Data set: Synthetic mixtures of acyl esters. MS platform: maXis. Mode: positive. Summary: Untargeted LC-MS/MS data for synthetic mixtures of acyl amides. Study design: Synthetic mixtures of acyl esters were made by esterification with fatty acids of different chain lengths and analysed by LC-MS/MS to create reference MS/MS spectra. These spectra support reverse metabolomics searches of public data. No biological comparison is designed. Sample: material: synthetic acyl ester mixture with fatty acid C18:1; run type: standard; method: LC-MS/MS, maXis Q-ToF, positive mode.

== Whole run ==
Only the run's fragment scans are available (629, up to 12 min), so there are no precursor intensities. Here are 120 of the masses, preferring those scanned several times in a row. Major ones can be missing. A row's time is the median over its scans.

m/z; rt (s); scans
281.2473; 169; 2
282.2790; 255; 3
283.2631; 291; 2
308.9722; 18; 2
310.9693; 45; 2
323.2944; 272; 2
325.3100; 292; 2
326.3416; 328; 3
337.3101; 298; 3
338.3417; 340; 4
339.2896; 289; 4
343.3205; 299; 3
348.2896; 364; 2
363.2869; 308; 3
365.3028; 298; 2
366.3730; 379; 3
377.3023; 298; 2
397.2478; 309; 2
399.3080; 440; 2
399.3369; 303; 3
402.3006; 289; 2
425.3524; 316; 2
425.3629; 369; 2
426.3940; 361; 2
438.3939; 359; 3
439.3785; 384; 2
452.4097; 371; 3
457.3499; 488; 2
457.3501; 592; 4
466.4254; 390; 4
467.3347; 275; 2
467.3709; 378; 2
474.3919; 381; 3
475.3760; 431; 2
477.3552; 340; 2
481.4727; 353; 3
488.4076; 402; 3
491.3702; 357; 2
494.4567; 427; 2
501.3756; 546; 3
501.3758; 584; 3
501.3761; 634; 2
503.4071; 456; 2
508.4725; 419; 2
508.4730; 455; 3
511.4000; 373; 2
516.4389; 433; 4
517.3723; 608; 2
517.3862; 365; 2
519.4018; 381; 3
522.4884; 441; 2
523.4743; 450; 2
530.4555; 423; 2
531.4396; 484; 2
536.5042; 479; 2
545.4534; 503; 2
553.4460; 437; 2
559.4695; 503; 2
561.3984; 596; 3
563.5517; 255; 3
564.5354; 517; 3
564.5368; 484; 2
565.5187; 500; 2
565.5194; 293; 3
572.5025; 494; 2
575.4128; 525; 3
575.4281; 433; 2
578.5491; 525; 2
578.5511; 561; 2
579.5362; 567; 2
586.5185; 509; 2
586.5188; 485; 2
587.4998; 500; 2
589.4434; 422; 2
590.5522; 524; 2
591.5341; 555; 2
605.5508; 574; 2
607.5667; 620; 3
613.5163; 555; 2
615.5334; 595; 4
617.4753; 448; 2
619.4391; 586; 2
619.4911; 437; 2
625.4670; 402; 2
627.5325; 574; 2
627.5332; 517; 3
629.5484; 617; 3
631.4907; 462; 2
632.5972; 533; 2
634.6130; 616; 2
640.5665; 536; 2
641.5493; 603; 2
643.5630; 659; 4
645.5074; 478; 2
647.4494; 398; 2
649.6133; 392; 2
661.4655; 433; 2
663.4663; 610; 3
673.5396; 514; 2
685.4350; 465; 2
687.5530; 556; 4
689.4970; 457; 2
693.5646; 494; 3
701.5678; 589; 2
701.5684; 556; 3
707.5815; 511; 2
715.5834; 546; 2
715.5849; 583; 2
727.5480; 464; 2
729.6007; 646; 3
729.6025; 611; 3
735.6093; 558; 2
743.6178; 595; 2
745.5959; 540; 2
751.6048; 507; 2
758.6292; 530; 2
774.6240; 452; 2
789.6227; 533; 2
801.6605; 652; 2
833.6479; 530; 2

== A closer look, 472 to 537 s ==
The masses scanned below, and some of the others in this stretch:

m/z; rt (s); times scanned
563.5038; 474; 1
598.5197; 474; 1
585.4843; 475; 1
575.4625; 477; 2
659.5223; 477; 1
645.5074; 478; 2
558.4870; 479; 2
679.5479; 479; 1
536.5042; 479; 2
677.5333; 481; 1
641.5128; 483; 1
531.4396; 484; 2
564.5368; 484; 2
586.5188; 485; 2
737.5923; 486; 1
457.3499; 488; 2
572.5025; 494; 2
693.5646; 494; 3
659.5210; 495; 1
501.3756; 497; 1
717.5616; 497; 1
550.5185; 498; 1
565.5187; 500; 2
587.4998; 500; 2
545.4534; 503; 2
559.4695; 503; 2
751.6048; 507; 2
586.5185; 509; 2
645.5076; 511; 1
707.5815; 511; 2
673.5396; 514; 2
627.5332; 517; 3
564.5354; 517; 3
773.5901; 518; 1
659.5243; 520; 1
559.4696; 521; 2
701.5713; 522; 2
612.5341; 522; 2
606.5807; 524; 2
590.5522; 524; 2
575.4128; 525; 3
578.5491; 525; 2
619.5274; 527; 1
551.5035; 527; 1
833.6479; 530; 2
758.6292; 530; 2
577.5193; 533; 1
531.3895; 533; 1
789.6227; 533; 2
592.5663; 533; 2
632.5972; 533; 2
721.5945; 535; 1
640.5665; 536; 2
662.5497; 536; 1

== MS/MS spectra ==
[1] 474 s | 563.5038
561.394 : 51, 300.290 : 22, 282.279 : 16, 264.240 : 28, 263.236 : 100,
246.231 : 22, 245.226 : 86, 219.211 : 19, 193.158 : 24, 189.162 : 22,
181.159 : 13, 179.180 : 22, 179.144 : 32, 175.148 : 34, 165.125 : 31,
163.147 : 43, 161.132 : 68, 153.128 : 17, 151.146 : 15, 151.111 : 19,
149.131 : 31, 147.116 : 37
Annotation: Ion formula C36H67O4+; adduct and structure open. Confidence 1.00. Likely class: Fatty Acyls.
Fragment ions: 263.236: C18H31O+ | 245.226: C18H29+ | 219.211: C16H27+ | 193.158: C13H21O+ | 179.180: C13H23+ | 175.148: C13H19+ | 163.147: C12H19+ | 161.132: C12H17+ | 153.128: C10H17O+ | 151.111: C10H15O+ | 147.116: C11H15+

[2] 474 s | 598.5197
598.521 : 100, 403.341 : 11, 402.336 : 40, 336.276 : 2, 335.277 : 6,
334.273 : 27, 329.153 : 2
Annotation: Ranked ion formulas (unconfirmed): C39H68NO3+ 0.40.

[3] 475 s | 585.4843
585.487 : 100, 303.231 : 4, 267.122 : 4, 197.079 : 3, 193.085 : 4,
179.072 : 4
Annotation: C36H66NaO4+; most likely C36H66O4 as [M+Na]+. No structure assigned. Confidence 0.92. Likely class: Fatty Acyls. This ion alone may not settle the call.
Fragment ions: 585.487: precursor | 303.231: C20H31O2+ | 197.079: C8H14NaO4+ | 193.085: C11H13O3+

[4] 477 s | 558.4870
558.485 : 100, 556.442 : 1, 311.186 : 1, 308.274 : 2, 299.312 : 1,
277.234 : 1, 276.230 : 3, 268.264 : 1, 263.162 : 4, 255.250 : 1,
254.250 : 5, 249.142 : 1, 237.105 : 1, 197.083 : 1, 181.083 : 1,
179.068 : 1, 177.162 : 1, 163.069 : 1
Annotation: Ion formula C34H65NNaO3+; adduct and structure open. This ion alone may not settle the call.

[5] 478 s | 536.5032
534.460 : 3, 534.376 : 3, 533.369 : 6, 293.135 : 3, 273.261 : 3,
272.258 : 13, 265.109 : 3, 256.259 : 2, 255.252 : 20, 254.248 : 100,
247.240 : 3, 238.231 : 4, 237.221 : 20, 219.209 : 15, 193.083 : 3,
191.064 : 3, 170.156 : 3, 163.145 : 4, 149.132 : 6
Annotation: C34H66NO3+; most likely C34H65NO3 as [M+H]+. No structure assigned. Confidence 0.82.
Chance of each structure for C34H65NO3 [M+H]+: CCCCCCCCC=CCCCCCCCC(=O)NCCCCCCCCCCCCCCCC(=O)O (in silico): 0.05 | CCCCCCCCC=CCCCCCCCC(=O)OC(CCCCCCCCCCCCC)CC(N)=O (in silico): 0.04 | none of these: 0.91
Fragment ions: 272.258: C16H34NO2+ | 254.248: C16H32NO+ | 237.221: C16H29O+ | 219.209: C16H27+ | 149.132: C11H17+

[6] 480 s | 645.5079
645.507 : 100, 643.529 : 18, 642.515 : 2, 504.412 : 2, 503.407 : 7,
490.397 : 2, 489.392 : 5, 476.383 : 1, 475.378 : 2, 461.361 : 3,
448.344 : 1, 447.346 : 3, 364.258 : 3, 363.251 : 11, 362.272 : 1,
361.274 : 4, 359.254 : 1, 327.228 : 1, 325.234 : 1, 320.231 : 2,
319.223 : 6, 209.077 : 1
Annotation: Ion formula probably C38H70NaO6+. Confidence 0.56.
Fragment ions: 645.507: precursor | 475.378: C30H51O4+ | 447.346: C28H47O4+ | 361.274: C23H37O3+ | 359.254: C21H36NaO3+ | 327.228: C20H32NaO2+ | 325.234: C17H34NaO4+ | 319.223: C18H32NaO3+ | 209.077: C9H14NaO4+

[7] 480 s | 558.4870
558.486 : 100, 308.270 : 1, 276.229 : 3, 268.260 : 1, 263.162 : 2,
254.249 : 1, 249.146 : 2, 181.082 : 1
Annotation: Appears at about the same time as scan 5, and the two masses fit one molecule, C34H65NO3, as [M+H]+ there and [M+Na]+ here. So this ion is probably C34H65NNaO3+.
Fragment ions: 558.486: precursor | 276.229: C16H31NNaO+ | 263.162: C14H24NaO3+ | 249.146: C13H22NaO3+ | 181.082: C8H14NaO3+

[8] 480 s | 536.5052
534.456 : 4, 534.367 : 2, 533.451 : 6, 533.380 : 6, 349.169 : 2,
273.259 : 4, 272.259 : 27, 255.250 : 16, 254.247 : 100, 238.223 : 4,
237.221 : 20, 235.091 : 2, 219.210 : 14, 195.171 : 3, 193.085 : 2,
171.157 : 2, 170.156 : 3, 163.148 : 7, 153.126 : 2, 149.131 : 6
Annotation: C34H66NO3+; most likely C34H65NO3 as [M+H]+. No structure assigned. Confidence 0.81.
Chance of each structure for C34H65NO3 [M+H]+: CCCCCCCCC=CCCCCCCCC(=O)NCCCCCCCCCCCCCCCC(=O)O (in silico): 0.05 | CCCCCCCCC=CCCCCCCCC(=O)OC(CCCCCCCCCCCCC)CC(N)=O (in silico): 0.04 | none of these: 0.91
Fragment ions: 272.259: C16H34NO2+ | 254.247: C16H32NO+ | 237.221: C16H29O+ | 219.210: C16H27+ | 163.148: C12H19+ | 149.131: C11H17+

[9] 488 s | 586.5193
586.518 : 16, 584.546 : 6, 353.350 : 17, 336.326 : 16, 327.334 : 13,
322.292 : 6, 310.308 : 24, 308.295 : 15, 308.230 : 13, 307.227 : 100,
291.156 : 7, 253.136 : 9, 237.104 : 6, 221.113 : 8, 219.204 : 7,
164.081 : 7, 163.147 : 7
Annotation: Fragments with one fitting formula: 163.147 C12H19+. Ranked ion formulas (unconfirmed): C38H68NO3+ 0.43.

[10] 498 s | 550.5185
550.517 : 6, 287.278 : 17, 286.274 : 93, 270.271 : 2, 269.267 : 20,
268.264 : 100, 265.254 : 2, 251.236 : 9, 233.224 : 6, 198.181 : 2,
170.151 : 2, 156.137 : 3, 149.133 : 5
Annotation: Ranked ion formulas (unconfirmed): C35H68NO3+ 0.59. If right, neutral C35H67NO3, [M+H]+. Under C35H68NO3+: peaks explained: 286.274 C17H36NO2+, 268.264 C17H34NO+, 251.236 C17H31O+, 149.133 C11H17+.

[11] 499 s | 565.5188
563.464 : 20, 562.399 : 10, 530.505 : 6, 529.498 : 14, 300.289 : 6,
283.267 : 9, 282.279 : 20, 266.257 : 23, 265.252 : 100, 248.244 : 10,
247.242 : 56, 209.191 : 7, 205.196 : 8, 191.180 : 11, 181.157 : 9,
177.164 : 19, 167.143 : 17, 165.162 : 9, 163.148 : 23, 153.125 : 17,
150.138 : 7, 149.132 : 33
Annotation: Ion formula C36H69O4+; adduct and structure open. Confidence 1.00. Likely class: Fatty Acyls.
Fragment ions: 529.498: C36H65O2+ | 265.252: C18H33O+ | 247.242: C18H31+ | 191.180: C14H23+ | 181.157: C12H21O+ | 177.164: C13H21+ | 167.143: C11H19O+ | 163.148: C12H19+ | 149.132: C11H17+

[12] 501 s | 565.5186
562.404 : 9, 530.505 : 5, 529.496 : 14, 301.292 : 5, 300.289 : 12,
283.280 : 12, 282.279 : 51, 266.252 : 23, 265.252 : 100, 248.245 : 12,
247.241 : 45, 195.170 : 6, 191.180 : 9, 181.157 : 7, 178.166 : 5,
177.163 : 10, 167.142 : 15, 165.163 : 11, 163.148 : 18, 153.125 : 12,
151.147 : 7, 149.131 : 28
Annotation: Ion formula C36H69O4+; adduct and structure open. Confidence 0.92.
Fragment ions: 529.496: C36H65O2+ | 265.252: C18H33O+ | 247.241: C18H31+ | 191.180: C14H23+ | 177.163: C13H21+ | 167.142: C11H19O+ | 165.163: C12H21+ | 163.148: C12H19+ | 151.147: C11H19+

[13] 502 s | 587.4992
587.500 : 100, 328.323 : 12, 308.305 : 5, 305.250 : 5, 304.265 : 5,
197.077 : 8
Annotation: Ion formula probably C36H68NaO4+. This ion alone may not settle the call.

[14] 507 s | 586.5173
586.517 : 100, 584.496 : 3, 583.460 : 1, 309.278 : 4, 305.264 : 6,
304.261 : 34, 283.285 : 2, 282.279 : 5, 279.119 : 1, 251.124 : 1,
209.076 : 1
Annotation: C36H69NNaO3+; most likely C36H69NO3 as [M+Na]+. No structure assigned. This ion alone may not settle the call. Confidence 0.87.
Fragment ions: 586.517: precursor | 309.278: C20H37O2+ | 304.261: C18H35NNaO+ | 282.279: C18H36NO+

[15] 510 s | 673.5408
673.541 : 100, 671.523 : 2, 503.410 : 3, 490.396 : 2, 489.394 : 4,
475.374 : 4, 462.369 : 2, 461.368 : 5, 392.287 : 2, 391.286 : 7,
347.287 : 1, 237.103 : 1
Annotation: Ion formula C42H73O6+; adduct and structure open.

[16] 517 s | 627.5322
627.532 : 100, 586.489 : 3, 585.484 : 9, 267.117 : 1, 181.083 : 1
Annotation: Ion formula probably C39H72NaO4+. Confidence 0.50.
Fragment ions: 627.532: precursor | 585.484: C36H66NaO4+ | 181.083: C8H14NaO3+

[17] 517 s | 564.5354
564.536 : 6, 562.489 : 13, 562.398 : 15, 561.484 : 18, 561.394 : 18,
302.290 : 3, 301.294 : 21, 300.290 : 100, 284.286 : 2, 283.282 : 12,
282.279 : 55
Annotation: C36H70NO3+; most likely C36H69NO3 as [M+H]+. No structure assigned. Confidence 0.92.
Fragment ions: 564.536: precursor | 300.290: C18H38NO2+ | 282.279: C18H36NO+

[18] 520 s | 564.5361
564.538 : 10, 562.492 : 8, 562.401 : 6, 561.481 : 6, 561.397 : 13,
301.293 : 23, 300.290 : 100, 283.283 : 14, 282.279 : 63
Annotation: C36H70NO3+; most likely C36H69NO3 as [M+H]+. No structure assigned. Confidence 0.93.
Fragment ions: 564.538: precursor | 300.290: C18H38NO2+ | 282.279: C18H36NO+

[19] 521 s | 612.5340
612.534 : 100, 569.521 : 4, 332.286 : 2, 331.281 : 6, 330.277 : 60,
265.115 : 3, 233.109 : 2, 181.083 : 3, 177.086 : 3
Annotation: Ion formula probably C38H71NNaO3+. This ion alone may not settle the call. Confidence 0.78.
Fragment ions: 612.534: precursor | 181.083: C8H14NaO3+

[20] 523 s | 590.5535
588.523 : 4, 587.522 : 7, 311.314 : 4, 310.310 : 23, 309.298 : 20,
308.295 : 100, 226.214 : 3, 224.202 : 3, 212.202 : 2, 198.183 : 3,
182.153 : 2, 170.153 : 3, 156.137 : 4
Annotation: Ion formula probably C38H72NO3+. This scan alone may not settle the call. Confidence 0.71.
Fragment ions: 310.310: C20H40NO+ | 308.295: C20H38NO+

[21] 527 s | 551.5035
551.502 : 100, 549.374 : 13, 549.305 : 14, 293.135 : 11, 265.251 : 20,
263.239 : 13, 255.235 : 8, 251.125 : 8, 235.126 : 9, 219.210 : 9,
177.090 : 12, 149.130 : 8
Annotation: Ion formula probably C35H67O4+.

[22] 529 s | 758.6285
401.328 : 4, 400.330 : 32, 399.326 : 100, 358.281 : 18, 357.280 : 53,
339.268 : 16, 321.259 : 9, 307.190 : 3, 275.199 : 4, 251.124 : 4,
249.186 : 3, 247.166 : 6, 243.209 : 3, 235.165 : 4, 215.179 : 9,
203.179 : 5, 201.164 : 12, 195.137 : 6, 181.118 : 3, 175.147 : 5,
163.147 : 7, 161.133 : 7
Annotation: C47H84NO6+; most likely C47H80O6 as [M+NH4]+. No structure assigned. Confidence 0.82. Likely class: Steroids and steroid derivatives.
Fragment ions: 399.326: C27H43O2+ | 339.268: C24H35O+ | 215.179: C16H23+ | 203.179: C15H23+ | 201.164: C15H21+ | 195.137: C12H19O2+ | 175.147: C13H19+ | 163.147: C12H19+ | 161.133: C12H17+

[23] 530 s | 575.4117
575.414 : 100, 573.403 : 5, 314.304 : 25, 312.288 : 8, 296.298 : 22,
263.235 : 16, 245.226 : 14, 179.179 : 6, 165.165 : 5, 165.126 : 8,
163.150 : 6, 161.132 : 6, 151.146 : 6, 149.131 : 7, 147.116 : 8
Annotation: Fragments with one fitting formula: 161.132 C12H17+, 147.116 C11H15+.

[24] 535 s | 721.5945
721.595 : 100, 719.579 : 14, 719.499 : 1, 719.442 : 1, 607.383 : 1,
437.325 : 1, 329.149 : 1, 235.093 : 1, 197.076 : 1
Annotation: Ranked ion formulas (unconfirmed): C39H81N2O9+ 0.51. Under C39H81N2O9+: peaks explained: 235.093 C8H15N2O6+, 197.076 C5H13N2O6+.

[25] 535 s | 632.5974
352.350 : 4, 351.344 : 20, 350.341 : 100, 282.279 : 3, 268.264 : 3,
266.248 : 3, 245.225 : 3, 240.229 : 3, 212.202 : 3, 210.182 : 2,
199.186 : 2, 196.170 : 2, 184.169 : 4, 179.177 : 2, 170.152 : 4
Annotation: Ion formula probably C41H78NO3+. Confidence 0.73.
Fragment ions: 350.341: C23H44NO+ | 184.169: C11H22NO+

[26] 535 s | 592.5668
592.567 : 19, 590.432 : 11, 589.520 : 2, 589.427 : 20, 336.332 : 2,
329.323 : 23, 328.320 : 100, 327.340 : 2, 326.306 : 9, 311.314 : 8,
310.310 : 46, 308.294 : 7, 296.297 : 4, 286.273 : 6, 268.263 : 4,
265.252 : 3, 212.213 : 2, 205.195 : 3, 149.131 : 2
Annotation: C38H74NO3+; most likely C38H73NO3 as [M+H]+. No structure assigned. Confidence 0.78.
Chance of each structure for C38H73NO3 [M+H]+: N-(2-hydroxyethyl)-N-[(Z)-octadec-9-enoyl]octadecanamide, CCCCCCCCC=CCCCCCCCC(=O)N(CCO)C(=O)CCCCCCCCCCCCCCCCC: 0.27 | 2-(octadecanoylamino)ethyl (Z)-octadec-9-enoate, CCCCCCCCC=CCCCCCCCC(=O)OCCNC(=O)CCCCCCCCCCCCCCCCC: 0.13 | none of these: 0.60
Fragment ions: 592.567: precursor | 328.320: C20H42NO2+ | 310.310: C20H40NO+ | 308.294: C20H38NO+ | 286.273: C17H36NO2+ | 268.263: C17H34NO+

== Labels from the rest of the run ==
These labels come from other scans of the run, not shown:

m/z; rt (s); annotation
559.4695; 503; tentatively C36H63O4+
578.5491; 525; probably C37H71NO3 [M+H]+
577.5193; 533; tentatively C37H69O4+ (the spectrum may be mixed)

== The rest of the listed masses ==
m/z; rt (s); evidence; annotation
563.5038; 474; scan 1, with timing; probably [M+H]+ of the molecule that gives 585.4843 (C36H66O4)
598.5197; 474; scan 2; unassigned
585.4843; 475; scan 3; probably C36H66O4 [M+Na]+
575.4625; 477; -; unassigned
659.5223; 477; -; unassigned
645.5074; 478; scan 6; tentatively C38H70NaO6+
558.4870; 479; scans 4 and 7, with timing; probably [M+Na]+ of the molecule that gives 536.5042 (C34H65NO3)
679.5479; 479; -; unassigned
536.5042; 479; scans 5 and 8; probably C34H65NO3 [M+H]+
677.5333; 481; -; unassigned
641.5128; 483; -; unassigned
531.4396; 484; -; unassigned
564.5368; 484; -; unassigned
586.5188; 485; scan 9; unassigned
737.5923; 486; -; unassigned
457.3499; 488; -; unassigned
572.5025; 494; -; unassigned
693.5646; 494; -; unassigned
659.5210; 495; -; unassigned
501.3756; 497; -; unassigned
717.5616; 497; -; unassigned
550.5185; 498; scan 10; unassigned
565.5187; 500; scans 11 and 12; C36H69O4+
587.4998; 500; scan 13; tentatively C36H68NaO4+
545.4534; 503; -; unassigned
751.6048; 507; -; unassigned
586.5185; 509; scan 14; probably C36H69NO3 [M+Na]+
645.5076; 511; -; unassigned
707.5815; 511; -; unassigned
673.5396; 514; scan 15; probably C42H73O6+
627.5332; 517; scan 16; tentatively C39H72NaO4+
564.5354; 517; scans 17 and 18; probably C36H69NO3 [M+H]+
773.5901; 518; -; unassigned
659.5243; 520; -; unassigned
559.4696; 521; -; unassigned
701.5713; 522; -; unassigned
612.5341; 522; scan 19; tentatively C38H71NNaO3+
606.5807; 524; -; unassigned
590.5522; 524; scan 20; tentatively C38H72NO3+
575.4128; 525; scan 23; unassigned
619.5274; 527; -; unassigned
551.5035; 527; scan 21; tentatively C35H67O4+
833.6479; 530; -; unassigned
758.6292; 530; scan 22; probably C47H80O6 [M+NH4]+
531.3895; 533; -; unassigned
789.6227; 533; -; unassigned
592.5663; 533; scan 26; probably C38H73NO3 [M+H]+
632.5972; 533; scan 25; tentatively C41H78NO3+
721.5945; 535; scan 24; unassigned
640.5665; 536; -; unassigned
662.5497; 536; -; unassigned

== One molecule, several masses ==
- At 475 s, 2 masses probably come from one molecule, C36H66O4: 585.4843 [M+Na]+ and 563.5038 [M+H]+.
- At 479 s, 2 masses probably come from one molecule, C34H65NO3: 536.5042 [M+H]+ and 558.4870 [M+Na]+.